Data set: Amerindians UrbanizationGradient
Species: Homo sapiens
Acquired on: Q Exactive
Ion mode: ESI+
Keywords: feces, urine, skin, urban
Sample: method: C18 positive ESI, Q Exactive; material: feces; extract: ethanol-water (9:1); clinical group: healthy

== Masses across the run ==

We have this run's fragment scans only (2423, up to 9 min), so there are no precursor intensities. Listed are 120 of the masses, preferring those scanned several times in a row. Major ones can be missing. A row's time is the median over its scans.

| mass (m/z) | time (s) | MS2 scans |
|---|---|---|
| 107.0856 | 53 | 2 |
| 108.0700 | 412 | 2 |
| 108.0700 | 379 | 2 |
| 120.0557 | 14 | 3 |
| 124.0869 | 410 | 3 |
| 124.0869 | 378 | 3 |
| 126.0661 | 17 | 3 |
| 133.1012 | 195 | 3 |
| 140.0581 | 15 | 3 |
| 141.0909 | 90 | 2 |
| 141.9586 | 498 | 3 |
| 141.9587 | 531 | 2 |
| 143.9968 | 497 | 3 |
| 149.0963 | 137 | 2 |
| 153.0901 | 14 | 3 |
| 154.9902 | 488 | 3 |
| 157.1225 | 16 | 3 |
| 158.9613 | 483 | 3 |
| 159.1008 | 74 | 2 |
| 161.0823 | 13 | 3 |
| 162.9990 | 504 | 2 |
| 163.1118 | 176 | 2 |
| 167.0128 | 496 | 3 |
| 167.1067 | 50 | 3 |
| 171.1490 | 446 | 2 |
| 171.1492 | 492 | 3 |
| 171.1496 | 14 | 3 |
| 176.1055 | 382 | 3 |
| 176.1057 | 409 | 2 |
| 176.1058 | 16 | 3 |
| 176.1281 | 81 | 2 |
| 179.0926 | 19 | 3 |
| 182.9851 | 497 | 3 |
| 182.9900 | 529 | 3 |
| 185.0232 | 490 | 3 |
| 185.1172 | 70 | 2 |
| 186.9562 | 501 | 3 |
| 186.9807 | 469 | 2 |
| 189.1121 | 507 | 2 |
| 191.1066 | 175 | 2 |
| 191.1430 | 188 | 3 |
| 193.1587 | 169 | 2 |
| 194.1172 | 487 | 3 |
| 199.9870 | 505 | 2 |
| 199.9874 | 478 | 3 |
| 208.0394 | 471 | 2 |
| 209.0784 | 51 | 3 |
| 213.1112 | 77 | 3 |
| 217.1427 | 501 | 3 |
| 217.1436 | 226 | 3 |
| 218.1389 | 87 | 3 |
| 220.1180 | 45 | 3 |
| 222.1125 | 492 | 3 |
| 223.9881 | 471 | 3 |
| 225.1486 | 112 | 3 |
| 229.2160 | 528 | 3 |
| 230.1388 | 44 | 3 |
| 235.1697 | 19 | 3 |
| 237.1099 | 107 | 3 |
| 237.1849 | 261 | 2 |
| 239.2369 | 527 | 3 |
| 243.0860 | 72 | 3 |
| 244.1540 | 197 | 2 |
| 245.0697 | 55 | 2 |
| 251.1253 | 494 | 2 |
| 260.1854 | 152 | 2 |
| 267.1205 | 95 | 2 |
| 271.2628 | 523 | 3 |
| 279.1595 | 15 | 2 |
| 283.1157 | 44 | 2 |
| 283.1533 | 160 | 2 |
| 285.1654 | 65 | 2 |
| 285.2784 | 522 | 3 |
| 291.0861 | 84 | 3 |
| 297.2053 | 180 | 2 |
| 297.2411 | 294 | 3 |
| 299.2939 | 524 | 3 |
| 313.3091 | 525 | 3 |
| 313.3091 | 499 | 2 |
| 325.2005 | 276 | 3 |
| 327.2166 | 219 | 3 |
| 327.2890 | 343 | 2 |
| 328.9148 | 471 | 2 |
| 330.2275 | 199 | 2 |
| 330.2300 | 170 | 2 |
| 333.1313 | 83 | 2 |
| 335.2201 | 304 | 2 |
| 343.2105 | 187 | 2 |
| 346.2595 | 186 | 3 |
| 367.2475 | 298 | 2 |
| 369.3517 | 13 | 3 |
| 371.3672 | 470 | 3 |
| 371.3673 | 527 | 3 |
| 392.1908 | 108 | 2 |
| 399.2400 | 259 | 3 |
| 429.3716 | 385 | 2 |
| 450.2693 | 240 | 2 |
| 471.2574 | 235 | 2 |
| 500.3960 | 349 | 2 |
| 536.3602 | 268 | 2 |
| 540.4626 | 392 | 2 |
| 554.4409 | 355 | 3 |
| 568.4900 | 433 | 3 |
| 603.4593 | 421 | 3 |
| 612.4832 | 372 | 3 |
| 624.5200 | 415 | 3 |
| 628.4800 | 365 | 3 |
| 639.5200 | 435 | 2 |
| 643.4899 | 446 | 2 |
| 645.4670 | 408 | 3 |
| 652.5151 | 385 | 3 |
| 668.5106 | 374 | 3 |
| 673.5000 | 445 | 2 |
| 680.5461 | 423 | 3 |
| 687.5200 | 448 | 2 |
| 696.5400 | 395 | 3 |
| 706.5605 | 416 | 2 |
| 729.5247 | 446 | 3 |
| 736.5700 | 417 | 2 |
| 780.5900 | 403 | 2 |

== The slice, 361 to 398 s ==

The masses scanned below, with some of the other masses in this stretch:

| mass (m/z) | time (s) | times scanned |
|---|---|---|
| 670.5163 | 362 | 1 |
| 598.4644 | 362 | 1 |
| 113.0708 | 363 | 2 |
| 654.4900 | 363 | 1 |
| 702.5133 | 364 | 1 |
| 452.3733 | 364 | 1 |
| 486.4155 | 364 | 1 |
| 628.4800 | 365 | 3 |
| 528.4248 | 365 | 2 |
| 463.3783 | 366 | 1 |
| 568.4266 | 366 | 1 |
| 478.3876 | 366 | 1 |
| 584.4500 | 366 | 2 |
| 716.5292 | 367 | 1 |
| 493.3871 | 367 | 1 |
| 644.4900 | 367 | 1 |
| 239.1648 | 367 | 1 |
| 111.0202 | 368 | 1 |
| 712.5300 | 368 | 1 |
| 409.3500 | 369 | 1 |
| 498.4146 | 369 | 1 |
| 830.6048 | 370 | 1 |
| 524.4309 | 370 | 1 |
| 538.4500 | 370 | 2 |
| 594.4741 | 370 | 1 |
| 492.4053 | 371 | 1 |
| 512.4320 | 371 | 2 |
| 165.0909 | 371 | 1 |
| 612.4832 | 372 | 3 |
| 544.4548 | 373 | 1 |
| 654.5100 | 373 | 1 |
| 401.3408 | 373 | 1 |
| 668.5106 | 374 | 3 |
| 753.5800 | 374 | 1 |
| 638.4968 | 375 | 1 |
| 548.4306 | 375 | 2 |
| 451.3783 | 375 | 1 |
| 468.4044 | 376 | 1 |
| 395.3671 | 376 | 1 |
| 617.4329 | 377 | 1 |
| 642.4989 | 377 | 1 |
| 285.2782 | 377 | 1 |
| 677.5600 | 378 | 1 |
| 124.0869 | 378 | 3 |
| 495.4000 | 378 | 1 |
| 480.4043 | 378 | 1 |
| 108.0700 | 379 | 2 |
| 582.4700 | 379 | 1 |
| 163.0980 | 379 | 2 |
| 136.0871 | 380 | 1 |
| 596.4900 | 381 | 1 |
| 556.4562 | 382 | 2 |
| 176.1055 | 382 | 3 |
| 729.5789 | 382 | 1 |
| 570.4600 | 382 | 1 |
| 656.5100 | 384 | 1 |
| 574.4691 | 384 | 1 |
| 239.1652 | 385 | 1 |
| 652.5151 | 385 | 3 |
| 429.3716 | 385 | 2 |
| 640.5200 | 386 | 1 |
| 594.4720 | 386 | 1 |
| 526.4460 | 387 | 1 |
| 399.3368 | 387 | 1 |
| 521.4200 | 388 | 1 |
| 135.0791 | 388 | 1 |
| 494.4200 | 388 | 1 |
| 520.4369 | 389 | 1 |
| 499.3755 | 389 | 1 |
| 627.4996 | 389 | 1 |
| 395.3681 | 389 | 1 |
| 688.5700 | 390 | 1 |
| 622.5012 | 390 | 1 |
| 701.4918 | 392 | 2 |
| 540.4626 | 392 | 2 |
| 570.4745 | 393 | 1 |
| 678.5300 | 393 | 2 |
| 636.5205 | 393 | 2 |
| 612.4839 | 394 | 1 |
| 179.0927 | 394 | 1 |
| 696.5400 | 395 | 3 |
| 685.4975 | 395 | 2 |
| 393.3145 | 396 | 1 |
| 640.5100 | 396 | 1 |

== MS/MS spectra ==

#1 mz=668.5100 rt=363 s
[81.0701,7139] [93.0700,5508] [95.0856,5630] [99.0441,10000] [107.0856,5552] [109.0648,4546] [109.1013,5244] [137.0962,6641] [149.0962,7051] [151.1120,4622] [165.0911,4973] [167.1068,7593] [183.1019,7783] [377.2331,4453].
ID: Likely formula C38H66O8 ([M+NH4]+, ion C38H70NO8+).
Fragment ions:
- 81.0701: C6H9+
- 93.0700: C7H9+
- 95.0856: C7H11+
- 99.0441: C5H7O2+
- 107.0856: C8H11+
- 109.0648: C7H9O+
- 109.1013: C8H13+
- 137.0962: C9H13O+
- 149.0962: C10H13O+
- 151.1120: C10H15O+
- 165.0911: C10H13O2+
- 167.1068: C10H15O2+
- 183.1019: C10H15O3+

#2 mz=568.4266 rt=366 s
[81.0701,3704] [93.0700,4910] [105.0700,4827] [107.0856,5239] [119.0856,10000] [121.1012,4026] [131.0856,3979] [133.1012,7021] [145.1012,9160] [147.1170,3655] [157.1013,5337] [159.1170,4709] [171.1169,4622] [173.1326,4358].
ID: Small ions: 173.1326 C13H17+, 171.1169 C13H15+, 159.1170 C12H15+, 157.1013 C12H13+, 147.1170 C11H15+, 145.1012 C11H13+, 131.0856 C10H11+, 119.0856 C9H11+, 107.0856 C8H11+, 105.0700 C8H9+, 93.0700 C7H9+, 81.0701 C6H9+. Candidate ion formulas, none certain: C38H54N3O+ 0.09.

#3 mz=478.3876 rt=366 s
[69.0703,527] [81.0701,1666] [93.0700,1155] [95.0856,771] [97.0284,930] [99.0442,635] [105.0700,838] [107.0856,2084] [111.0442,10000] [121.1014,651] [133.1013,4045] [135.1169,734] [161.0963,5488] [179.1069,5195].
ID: Likely formula C29H48O4 ([M+NH4]+, ion C29H52NO4+). A better scan would help confirm this.
Fragment ions:
- 69.0703: C5H9+
- 81.0701: C6H9+
- 93.0700: C7H9+
- 95.0856: C7H11+
- 97.0284: C5H5O2+
- 99.0442: C5H7O2+
- 105.0700: C8H9+
- 107.0856: C8H11+
- 111.0442: C6H7O2+
- 161.0963: C11H13O+
- 179.1069: C11H15O2+

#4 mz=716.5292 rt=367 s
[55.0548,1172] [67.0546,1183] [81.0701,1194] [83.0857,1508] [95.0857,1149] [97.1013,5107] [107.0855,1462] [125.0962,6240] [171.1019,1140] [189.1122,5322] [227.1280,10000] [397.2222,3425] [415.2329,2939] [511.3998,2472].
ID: Ion formula probably C39H74NO10+.
Fragment ions:
- 55.0548: C4H7+
- 67.0546: C5H7+
- 81.0701: C6H9+
- 83.0857: C6H11+
- 95.0857: C7H11+
- 97.1013: C7H13+
- 107.0855: C8H11+
- 171.1019: C9H15O3+
- 189.1122: C9H17O4+
- 227.1280: C12H19O4+
- 415.2329: C21H35O8+
- 511.3998: C30H55O6+

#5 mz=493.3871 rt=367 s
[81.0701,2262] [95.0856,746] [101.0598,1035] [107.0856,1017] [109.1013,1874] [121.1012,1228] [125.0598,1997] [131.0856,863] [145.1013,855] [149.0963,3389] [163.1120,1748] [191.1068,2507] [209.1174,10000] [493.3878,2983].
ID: Ion formula probably C30H53O5+. This ion alone may not settle the call.
Fragment ions:
- 81.0701: C6H9+
- 95.0856: C7H11+
- 101.0598: C5H9O2+
- 107.0856: C8H11+
- 109.1013: C8H13+
- 125.0598: C7H9O2+
- 131.0856: C10H11+
- 145.1013: C11H13+
- 149.0963: C10H13O+
- 163.1120: C11H15O+
- 191.1068: C12H15O2+
- 209.1174: C12H17O3+
- 493.3878: C30H53O5+ precursor

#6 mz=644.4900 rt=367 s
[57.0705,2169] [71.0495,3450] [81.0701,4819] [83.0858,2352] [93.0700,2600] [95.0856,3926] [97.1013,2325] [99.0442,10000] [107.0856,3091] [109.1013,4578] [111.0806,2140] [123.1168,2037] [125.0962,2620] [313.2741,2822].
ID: Candidate ion formulas, none certain: C39H66NO6+ 0.53. If right, neutral C39H62O6, [M+NH4]+. Assuming C39H66NO6+: fragments: 313.2741 C19H37O3+, 123.1168 C9H15+, 111.0806 C7H11O+, 109.1013 C8H13+, 107.0856 C8H11+, 99.0442 C5H7O2+, 97.1013 C7H13+, 95.0856 C7H11+, 93.0700 C7H9+, 83.0858 C6H11+, 81.0701 C6H9+, 71.0495 C4H7O+, 57.0705 C4H9+.

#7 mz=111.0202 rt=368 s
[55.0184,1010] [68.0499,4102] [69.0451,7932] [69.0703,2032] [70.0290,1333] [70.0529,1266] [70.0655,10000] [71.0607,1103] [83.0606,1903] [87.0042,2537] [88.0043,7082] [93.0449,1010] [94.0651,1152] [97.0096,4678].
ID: Small ions: 55.0184 C3H3O+.

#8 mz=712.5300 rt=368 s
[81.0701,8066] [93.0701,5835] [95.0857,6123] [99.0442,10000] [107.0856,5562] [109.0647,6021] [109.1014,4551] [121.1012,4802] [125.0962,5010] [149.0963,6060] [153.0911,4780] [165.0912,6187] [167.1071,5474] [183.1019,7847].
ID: Small ions: 149.0963 C10H13O+, 109.1014 C8H13+, 107.0856 C8H11+, 99.0442 C5H7O2+, 95.0857 C7H11+, 93.0701 C7H9+, 81.0701 C6H9+. Candidate ion formulas, none certain: C40H75NO7P+ 0.40; C47H70NO4+ 0.21.

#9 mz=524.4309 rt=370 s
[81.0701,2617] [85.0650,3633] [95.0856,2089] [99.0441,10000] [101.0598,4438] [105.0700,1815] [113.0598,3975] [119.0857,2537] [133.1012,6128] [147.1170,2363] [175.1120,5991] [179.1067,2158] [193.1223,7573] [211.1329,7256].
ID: Likely formula C31H54O5 ([M+NH4]+, ion C31H58NO5+).
Fragment ions:
- 81.0701: C6H9+
- 85.0650: C5H9O+
- 95.0856: C7H11+
- 99.0441: C5H7O2+
- 101.0598: C5H9O2+
- 105.0700: C8H9+
- 113.0598: C6H9O2+
- 119.0857: C9H11+
- 147.1170: C11H15+
- 175.1120: C12H15O+
- 179.1067: C11H15O2+
- 193.1223: C12H17O2+
- 211.1329: C12H19O3+

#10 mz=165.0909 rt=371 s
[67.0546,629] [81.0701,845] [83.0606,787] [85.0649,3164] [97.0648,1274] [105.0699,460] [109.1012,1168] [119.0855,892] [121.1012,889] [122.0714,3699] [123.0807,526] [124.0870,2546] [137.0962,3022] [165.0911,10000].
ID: The ion is C10H13O2+.
Fragment ions:
- 67.0546: C5H7+ (loss of C5H6O2)
- 81.0701: C6H9+ (loss of C4H4O2)
- 85.0649: C5H9O+ (loss of C5H4O)
- 97.0648: C6H9O+ (loss of C4H4O)
- 105.0699: C8H9+ (loss of C2H4O2)
- 109.1012: C8H13+ (loss of C2O2)
- 119.0855: C9H11+ (loss of CH2O2)
- 137.0962: C9H13O+ (loss of CO)
- 165.0911: C10H13O2+ precursor

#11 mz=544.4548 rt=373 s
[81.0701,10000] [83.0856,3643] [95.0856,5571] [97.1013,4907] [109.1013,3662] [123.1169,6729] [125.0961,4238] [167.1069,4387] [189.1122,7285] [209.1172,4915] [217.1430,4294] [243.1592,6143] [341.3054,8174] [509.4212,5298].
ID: Ion formula probably C31H62NO6+.
Fragment ions:
- 81.0701: C6H9+
- 83.0856: C6H11+
- 95.0856: C7H11+
- 97.1013: C7H13+
- 109.1013: C8H13+
- 123.1169: C9H15+
- 167.1069: C10H15O2+
- 189.1122: C9H17O4+
- 209.1172: C12H17O3+
- 217.1430: C11H21O4+
- 243.1592: C13H23O4+
- 341.3054: C21H41O3+
- 509.4212: C31H57O5+ (loss of H2O + NH3)

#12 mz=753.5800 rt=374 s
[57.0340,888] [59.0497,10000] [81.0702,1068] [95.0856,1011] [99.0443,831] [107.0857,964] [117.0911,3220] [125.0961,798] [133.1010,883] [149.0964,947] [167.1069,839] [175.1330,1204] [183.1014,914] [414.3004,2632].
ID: Small ions: 149.0964 C10H13O+, 107.0857 C8H11+, 99.0443 C5H7O2+, 95.0856 C7H11+, 81.0702 C6H9+, 59.0497 C3H7O+, 57.0340 C3H5O+. Candidate ion formulas, none certain: C51H77O4+ 0.32.

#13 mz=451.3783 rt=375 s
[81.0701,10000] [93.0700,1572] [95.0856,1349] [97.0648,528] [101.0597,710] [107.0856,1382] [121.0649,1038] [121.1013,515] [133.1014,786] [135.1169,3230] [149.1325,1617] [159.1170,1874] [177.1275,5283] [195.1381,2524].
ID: Likely formula C28H50O4 ([M+H]+, ion C28H51O4+).
Fragment ions:
- 81.0701: C6H9+
- 93.0700: C7H9+
- 95.0856: C7H11+
- 97.0648: C6H9O+
- 101.0597: C5H9O2+
- 107.0856: C8H11+
- 121.0649: C8H9O+
- 149.1325: C11H17+
- 159.1170: C12H15+
- 177.1275: C12H17O+
- 195.1381: C12H19O2+

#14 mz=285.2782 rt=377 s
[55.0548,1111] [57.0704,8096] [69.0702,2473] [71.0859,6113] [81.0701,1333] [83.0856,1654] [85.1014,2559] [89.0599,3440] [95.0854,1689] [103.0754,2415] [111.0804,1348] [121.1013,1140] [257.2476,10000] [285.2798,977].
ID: Tentatively the lipid FA 16:0 ethyl ester (C18H36O2, [M+H]+).
Fragment ions:
- 55.0548: C4H7+
- 57.0704: C4H9+
- 69.0702: C5H9+
- 71.0859: C5H11+
- 81.0701: C6H9+
- 83.0856: C6H11+
- 85.1014: C6H13+
- 95.0854: C7H11+
- 103.0754: C5H11O2+ (loss of C13H26)
- 111.0804: C7H11O+
- 257.2476: C16H33O2+ (loss of C2H4)
- 285.2798: C18H37O2+ precursor

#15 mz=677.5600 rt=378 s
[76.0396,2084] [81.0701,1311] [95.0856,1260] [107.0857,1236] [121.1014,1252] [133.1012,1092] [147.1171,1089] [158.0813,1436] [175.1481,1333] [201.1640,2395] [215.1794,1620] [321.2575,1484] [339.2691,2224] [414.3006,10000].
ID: Small ions: 147.1171 C11H15+, 107.0857 C8H11+, 95.0856 C7H11+, 81.0701 C6H9+, 76.0396 C2H6NO2+. Candidate ion formulas, none certain: C37H78N2O6P+ 0.29; C44H73N2O3+ 0.10.

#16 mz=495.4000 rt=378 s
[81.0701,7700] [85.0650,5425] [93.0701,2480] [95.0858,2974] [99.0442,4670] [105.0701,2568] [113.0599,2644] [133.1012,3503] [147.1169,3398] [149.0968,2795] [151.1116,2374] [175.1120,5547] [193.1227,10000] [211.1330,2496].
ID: Small ions: 149.0968 C10H13O+, 147.1169 C11H15+, 113.0599 C6H9O2+, 105.0701 C8H9+, 95.0858 C7H11+, 93.0701 C7H9+, 85.0650 C5H9O+, 81.0701 C6H9+.

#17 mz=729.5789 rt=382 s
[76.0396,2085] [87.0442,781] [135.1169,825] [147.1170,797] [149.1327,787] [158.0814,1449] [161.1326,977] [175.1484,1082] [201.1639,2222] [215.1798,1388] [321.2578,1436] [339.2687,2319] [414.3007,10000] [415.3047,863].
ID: Likely formula C44H73NO6 ([M+NH4]+, ion C44H77N2O6+). Class: Steroids and steroid derivatives.
Fragment ions:
- 76.0396: C2H6NO2+
- 87.0442: C4H7O2+
- 147.1170: C11H15+
- 149.1327: C11H17+
- 158.0814: C7H12NO3+
- 161.1326: C12H17+
- 175.1484: C13H19+
- 201.1639: C15H21+
- 215.1798: C16H23+
- 321.2578: C24H33+
- 339.2687: C24H35O+
- 414.3007: C26H40NO3+
Candidates for C44H73NO6 [M+NH4]+, with the chance of each:
- CCCCCC=CCC=CCCCCCCCC(=O)OC1CCC2(C)C(CCC3C2CC(O)C2(C)C(C(C)CCC(=O)NCC(=O)O)CCC32)C1 (21%)
- CCCCCC=CCC=CCCCCCCCC(=O)OC1CCC2(C)C(C1)CC(O)C1C2CCC2(C)C(C(C)CCC(=O)NCC(=O)O)CCC12 (in silico) (6%)
- something else (73%)

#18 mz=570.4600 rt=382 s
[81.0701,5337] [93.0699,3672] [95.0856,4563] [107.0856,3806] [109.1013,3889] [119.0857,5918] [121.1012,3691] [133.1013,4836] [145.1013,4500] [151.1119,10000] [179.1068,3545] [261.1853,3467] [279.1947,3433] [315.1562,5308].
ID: Ion formula probably C29H64NO9+. A better scan would help confirm this.
Fragment ions:
- 81.0701: C6H9+
- 93.0699: C7H9+
- 95.0856: C7H11+
- 107.0856: C8H11+
- 109.1013: C8H13+
- 119.0857: C9H11+
- 145.1013: C11H13+
- 151.1119: C10H15O+
- 179.1068: C11H15O2+
- 261.1853: C17H25O2+
- 279.1947: C17H27O3+
Candidates for C29H60O9 [M+NH4]+, with the chance of each:
- CCCCCCCCCCCCCOCCOCCOCCOCCOCCOCCOCCOCCO (34%)
- CC(C)CCCCCCCCCCOCCOCCOCCOCCOCCOCCOCCOCCO (3%)
- CCCCCCCCCCCC(C)OCCOCCOCCOCCOCCOCCOCCOCCO (3%)
- something else (60%)

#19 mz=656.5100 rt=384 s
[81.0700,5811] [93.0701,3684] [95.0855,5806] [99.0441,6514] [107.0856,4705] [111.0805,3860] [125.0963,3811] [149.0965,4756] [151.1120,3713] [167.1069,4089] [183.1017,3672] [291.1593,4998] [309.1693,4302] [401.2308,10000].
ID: The ion is C37H70NO8+. Class: Fatty Acyls.
Fragment ions:
- 81.0700: C6H9+
- 93.0701: C7H9+
- 95.0855: C7H11+
- 99.0441: C5H7O2+
- 107.0856: C8H11+
- 111.0805: C7H11O+
- 149.0965: C10H13O+
- 151.1120: C10H15O+
- 167.1069: C10H15O2+
- 183.1017: C10H15O3+
- 291.1593: C17H23O4+
- 309.1693: C17H25O5+

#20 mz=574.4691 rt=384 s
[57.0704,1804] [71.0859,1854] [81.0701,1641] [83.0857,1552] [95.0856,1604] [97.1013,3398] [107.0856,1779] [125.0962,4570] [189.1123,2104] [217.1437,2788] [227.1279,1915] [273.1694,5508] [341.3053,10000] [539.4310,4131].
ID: Ion formula probably C32H64NO7+.
Fragment ions:
- 57.0704: C4H9+
- 71.0859: C5H11+
- 81.0701: C6H9+
- 83.0857: C6H11+
- 95.0856: C7H11+
- 97.1013: C7H13+
- 107.0856: C8H11+
- 189.1123: C9H17O4+
- 217.1437: C11H21O4+
- 227.1279: C12H19O4+
- 273.1694: C14H25O5+
- 341.3053: C21H41O3+
- 539.4310: C32H59O6+ (loss of H2O + NH3)

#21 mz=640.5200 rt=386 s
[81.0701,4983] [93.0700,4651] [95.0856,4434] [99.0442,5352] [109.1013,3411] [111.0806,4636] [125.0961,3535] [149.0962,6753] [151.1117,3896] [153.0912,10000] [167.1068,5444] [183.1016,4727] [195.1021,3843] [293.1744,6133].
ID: Small ions: 111.0806 C7H11O+, 109.1013 C8H13+, 95.0856 C7H11+, 93.0700 C7H9+, 81.0701 C6H9+.

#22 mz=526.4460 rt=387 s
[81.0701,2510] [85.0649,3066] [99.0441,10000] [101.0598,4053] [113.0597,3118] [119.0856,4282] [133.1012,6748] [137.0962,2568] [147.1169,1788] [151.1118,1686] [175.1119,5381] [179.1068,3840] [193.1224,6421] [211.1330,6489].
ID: Candidate ion formulas, none certain: C31H60NO5+ 0.88. Assuming C31H60NO5+: assigned ions: 211.1330 C12H19O3+, 193.1224 C12H17O2+, 179.1068 C11H15O2+, 175.1119 C12H15O+, 151.1118 C10H15O+, 147.1169 C11H15+, 137.0962 C9H13O+, 119.0856 C9H11+, 113.0597 C6H9O2+, 101.0598 C5H9O2+, 99.0441 C5H7O2+, 85.0649 C5H9O+, 81.0701 C6H9+.

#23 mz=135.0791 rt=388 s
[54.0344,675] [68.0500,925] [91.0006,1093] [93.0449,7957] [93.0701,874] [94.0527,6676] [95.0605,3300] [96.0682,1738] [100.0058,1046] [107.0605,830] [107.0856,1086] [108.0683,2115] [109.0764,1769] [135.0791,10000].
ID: Mass differences fit HCN to 108.0683. Small ions: 107.0856 C8H11+, 107.0605 C6H7N2+, 95.0605 C5H7N2+, 93.0701 C7H9+, 93.0449 C5H5N2+, 68.0500 C4H6N+.

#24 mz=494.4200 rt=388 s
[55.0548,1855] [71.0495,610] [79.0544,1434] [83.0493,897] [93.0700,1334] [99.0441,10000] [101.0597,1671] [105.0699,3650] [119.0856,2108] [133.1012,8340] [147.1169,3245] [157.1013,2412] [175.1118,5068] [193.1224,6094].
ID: Likely formula C30H52O4 ([M+NH4]+, ion C30H56NO4+).
Fragment ions:
- 55.0548: C4H7+
- 71.0495: C4H7O+
- 79.0544: C6H7+
- 83.0493: C5H7O+
- 93.0700: C7H9+
- 99.0441: C5H7O2+
- 101.0597: C5H9O2+
- 105.0699: C8H9+
- 119.0856: C9H11+
- 147.1169: C11H15+
- 157.1013: C12H13+
- 175.1118: C12H15O+
- 193.1224: C12H17O2+

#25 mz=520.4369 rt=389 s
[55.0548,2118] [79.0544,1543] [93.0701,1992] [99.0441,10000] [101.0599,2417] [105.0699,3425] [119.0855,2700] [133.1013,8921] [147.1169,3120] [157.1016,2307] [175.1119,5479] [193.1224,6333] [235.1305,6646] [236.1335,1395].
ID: Small ions: 157.1016 C12H13+, 147.1169 C11H15+, 119.0855 C9H11+, 105.0699 C8H9+, 101.0599 C5H9O2+, 93.0701 C7H9+, 79.0544 C6H7+, 55.0548 C4H7+.

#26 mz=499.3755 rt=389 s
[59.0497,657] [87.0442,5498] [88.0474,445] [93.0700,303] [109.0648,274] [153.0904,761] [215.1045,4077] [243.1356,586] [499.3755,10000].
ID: Elutes with scan 24, and together they fit one molecule, C30H52O4, as [M+NH4]+ there and [M+Na]+ here. Going by this scan only: Small ions: 93.0700 C7H9+, 87.0442 C4H7O2+, 59.0497 C3H7O+. Candidate ion formulas, none certain: C30H52NaO4+ 0.08.

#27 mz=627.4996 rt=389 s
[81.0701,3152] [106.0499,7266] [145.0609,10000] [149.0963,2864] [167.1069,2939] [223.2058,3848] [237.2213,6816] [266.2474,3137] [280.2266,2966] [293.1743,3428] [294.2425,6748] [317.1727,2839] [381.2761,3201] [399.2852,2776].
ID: Small ions: 149.0963 C10H13O+, 145.0609 C5H9N2O3+, 106.0499 C3H8NO3+, 81.0701 C6H9+.

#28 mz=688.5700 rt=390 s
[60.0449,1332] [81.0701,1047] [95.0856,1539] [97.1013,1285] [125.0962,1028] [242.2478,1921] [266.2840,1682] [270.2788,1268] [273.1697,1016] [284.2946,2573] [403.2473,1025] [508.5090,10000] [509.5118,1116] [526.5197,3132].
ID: Tentatively the lipid HexCer 33:0;O2 (C39H77NO8, [M+H]+).
Fragment ions:
- 60.0449: C2H6NO+
- 81.0701: C6H9+
- 95.0856: C7H11+
- 97.1013: C7H13+
- 242.2478: C15H32NO+
- 266.2840: C18H36N+
- 270.2788: C17H36NO+
- 273.1697: C14H25O5+
- 284.2946: C18H38NO+
- 508.5090: C33H66NO2+ (loss of C6H12O6)
- 526.5197: C33H68NO3+ (loss of C6H10O5)

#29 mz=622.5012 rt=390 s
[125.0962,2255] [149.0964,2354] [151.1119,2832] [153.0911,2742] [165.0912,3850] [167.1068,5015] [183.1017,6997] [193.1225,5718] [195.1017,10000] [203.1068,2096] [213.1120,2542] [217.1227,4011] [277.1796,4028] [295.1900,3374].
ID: Small ions: 149.0964 C10H13O+. Candidate ion formulas, none certain: C37H68NO6+ 0.31.

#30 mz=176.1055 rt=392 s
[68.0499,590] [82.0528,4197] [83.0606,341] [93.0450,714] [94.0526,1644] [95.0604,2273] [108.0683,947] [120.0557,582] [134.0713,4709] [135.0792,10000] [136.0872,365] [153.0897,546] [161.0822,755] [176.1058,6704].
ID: Small ions: 134.0713 C7H8N3+, 68.0499 C4H6N+.

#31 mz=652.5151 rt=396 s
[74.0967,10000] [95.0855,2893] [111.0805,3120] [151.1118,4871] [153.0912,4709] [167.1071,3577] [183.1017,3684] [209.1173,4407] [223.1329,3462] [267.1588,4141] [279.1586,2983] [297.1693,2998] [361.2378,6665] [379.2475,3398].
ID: Ion formula probably C38H70NO7+.
Fragment ions:
- 95.0855: C7H11+
- 111.0805: C7H11O+
- 151.1118: C10H15O+
- 153.0912: C9H13O2+
- 167.1071: C10H15O2+
- 183.1017: C10H15O3+
- 209.1173: C12H17O3+
- 223.1329: C13H19O3+
- 267.1588: C15H23O4+
- 279.1586: C16H23O4+
- 297.1693: C16H25O5+
- 379.2475: C22H35O5+

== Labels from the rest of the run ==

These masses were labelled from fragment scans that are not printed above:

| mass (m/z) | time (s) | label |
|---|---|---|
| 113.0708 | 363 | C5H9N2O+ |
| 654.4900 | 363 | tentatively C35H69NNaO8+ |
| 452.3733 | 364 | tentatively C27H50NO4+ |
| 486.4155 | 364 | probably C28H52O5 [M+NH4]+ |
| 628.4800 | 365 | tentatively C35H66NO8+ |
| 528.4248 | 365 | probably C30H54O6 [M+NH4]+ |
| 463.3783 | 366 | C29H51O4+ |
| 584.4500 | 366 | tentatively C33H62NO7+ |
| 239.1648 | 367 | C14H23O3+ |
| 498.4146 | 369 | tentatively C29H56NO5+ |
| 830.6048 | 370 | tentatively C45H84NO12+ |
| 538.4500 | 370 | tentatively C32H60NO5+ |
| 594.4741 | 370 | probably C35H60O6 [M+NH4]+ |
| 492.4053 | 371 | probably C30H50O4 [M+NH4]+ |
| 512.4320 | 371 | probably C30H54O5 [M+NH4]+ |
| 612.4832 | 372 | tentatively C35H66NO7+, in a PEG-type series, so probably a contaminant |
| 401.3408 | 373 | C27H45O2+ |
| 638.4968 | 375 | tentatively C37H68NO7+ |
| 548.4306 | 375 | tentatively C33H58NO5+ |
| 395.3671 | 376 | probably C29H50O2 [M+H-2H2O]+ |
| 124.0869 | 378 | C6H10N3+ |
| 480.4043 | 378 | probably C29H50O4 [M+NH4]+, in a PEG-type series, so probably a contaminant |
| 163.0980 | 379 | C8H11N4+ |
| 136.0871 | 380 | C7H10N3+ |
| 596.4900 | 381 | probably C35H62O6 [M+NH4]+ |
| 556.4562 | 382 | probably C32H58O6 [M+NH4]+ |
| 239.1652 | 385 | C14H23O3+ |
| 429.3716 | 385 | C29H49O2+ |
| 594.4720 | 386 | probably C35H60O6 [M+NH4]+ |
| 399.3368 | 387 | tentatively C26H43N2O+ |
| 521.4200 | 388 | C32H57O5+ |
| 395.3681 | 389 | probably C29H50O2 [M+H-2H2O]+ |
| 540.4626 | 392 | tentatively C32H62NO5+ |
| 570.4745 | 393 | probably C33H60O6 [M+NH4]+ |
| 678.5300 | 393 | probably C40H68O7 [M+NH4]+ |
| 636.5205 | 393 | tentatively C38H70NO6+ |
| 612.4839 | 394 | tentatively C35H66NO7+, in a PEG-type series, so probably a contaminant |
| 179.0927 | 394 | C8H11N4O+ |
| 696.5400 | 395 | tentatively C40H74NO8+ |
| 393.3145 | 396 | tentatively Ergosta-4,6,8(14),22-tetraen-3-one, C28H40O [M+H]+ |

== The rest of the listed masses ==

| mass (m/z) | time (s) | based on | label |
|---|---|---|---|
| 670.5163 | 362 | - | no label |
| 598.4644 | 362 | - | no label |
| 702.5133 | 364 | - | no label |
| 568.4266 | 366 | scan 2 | no label |
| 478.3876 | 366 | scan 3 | probably C29H48O4 [M+NH4]+ |
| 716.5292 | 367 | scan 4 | tentatively C39H74NO10+ |
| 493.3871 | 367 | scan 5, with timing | probably [M+H-H2O]+ of the molecule that gives 528.4248 (C30H54O6) |
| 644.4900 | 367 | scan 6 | no label |
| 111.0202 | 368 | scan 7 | no label |
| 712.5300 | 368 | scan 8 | no label |
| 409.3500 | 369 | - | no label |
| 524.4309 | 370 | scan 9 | probably C31H54O5 [M+NH4]+, in a PEG-type series, so probably a contaminant |
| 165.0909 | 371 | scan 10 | C10H13O2+ |
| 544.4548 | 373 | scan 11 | tentatively C31H62NO6+ |
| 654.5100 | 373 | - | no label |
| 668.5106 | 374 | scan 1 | probably C38H66O8 [M+NH4]+ |
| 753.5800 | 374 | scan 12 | no label |
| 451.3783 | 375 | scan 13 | probably C28H50O4 [M+H]+ |
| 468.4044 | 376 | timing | probably [M+NH4]+ of the molecule that gives 451.3783 (C28H50O4) |
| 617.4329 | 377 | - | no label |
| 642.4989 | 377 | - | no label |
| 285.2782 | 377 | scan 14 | tentatively FA 16:0 ethyl ester, C18H36O2 [M+H]+ |
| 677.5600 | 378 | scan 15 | no label |
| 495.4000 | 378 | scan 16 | no label |
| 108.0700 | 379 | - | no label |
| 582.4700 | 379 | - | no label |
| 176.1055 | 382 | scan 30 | no label |
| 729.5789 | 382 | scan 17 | probably C44H73NO6 [M+NH4]+ |
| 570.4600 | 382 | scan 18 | tentatively C29H64NO9+ |
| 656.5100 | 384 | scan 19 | C37H70NO8+, in a PEG-type series, so probably a contaminant |
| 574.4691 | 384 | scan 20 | tentatively C32H64NO7+ |
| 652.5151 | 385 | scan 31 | tentatively C38H70NO7+ |
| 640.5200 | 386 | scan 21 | no label |
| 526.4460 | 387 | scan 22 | no label |
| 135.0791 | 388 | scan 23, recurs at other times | no label (perhaps background, or a peak's tail) |
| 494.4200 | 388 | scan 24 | probably C30H52O4 [M+NH4]+ |
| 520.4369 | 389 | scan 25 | no label |
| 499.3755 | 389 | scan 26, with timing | probably [M+Na]+ of the molecule that gives 494.4200 (C30H52O4) |
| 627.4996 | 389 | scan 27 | no label |
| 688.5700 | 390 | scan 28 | tentatively HexCer 33:0;O2, C39H77NO8 [M+H]+ |
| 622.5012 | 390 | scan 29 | no label |
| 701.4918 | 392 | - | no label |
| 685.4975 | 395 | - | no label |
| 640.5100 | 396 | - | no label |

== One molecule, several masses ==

- At 365 s, 2 masses probably come from one molecule, C30H54O6: 528.4248 [M+NH4]+ and 493.3871 [M+H-H2O]+.
- At 375 s, 2 masses probably come from one molecule, C28H50O4: 451.3783 [M+H]+ and 468.4044 [M+NH4]+.
- At 388 s, 2 masses probably come from one molecule, C30H52O4: 494.4200 [M+NH4]+ and 499.3755 [M+Na]+.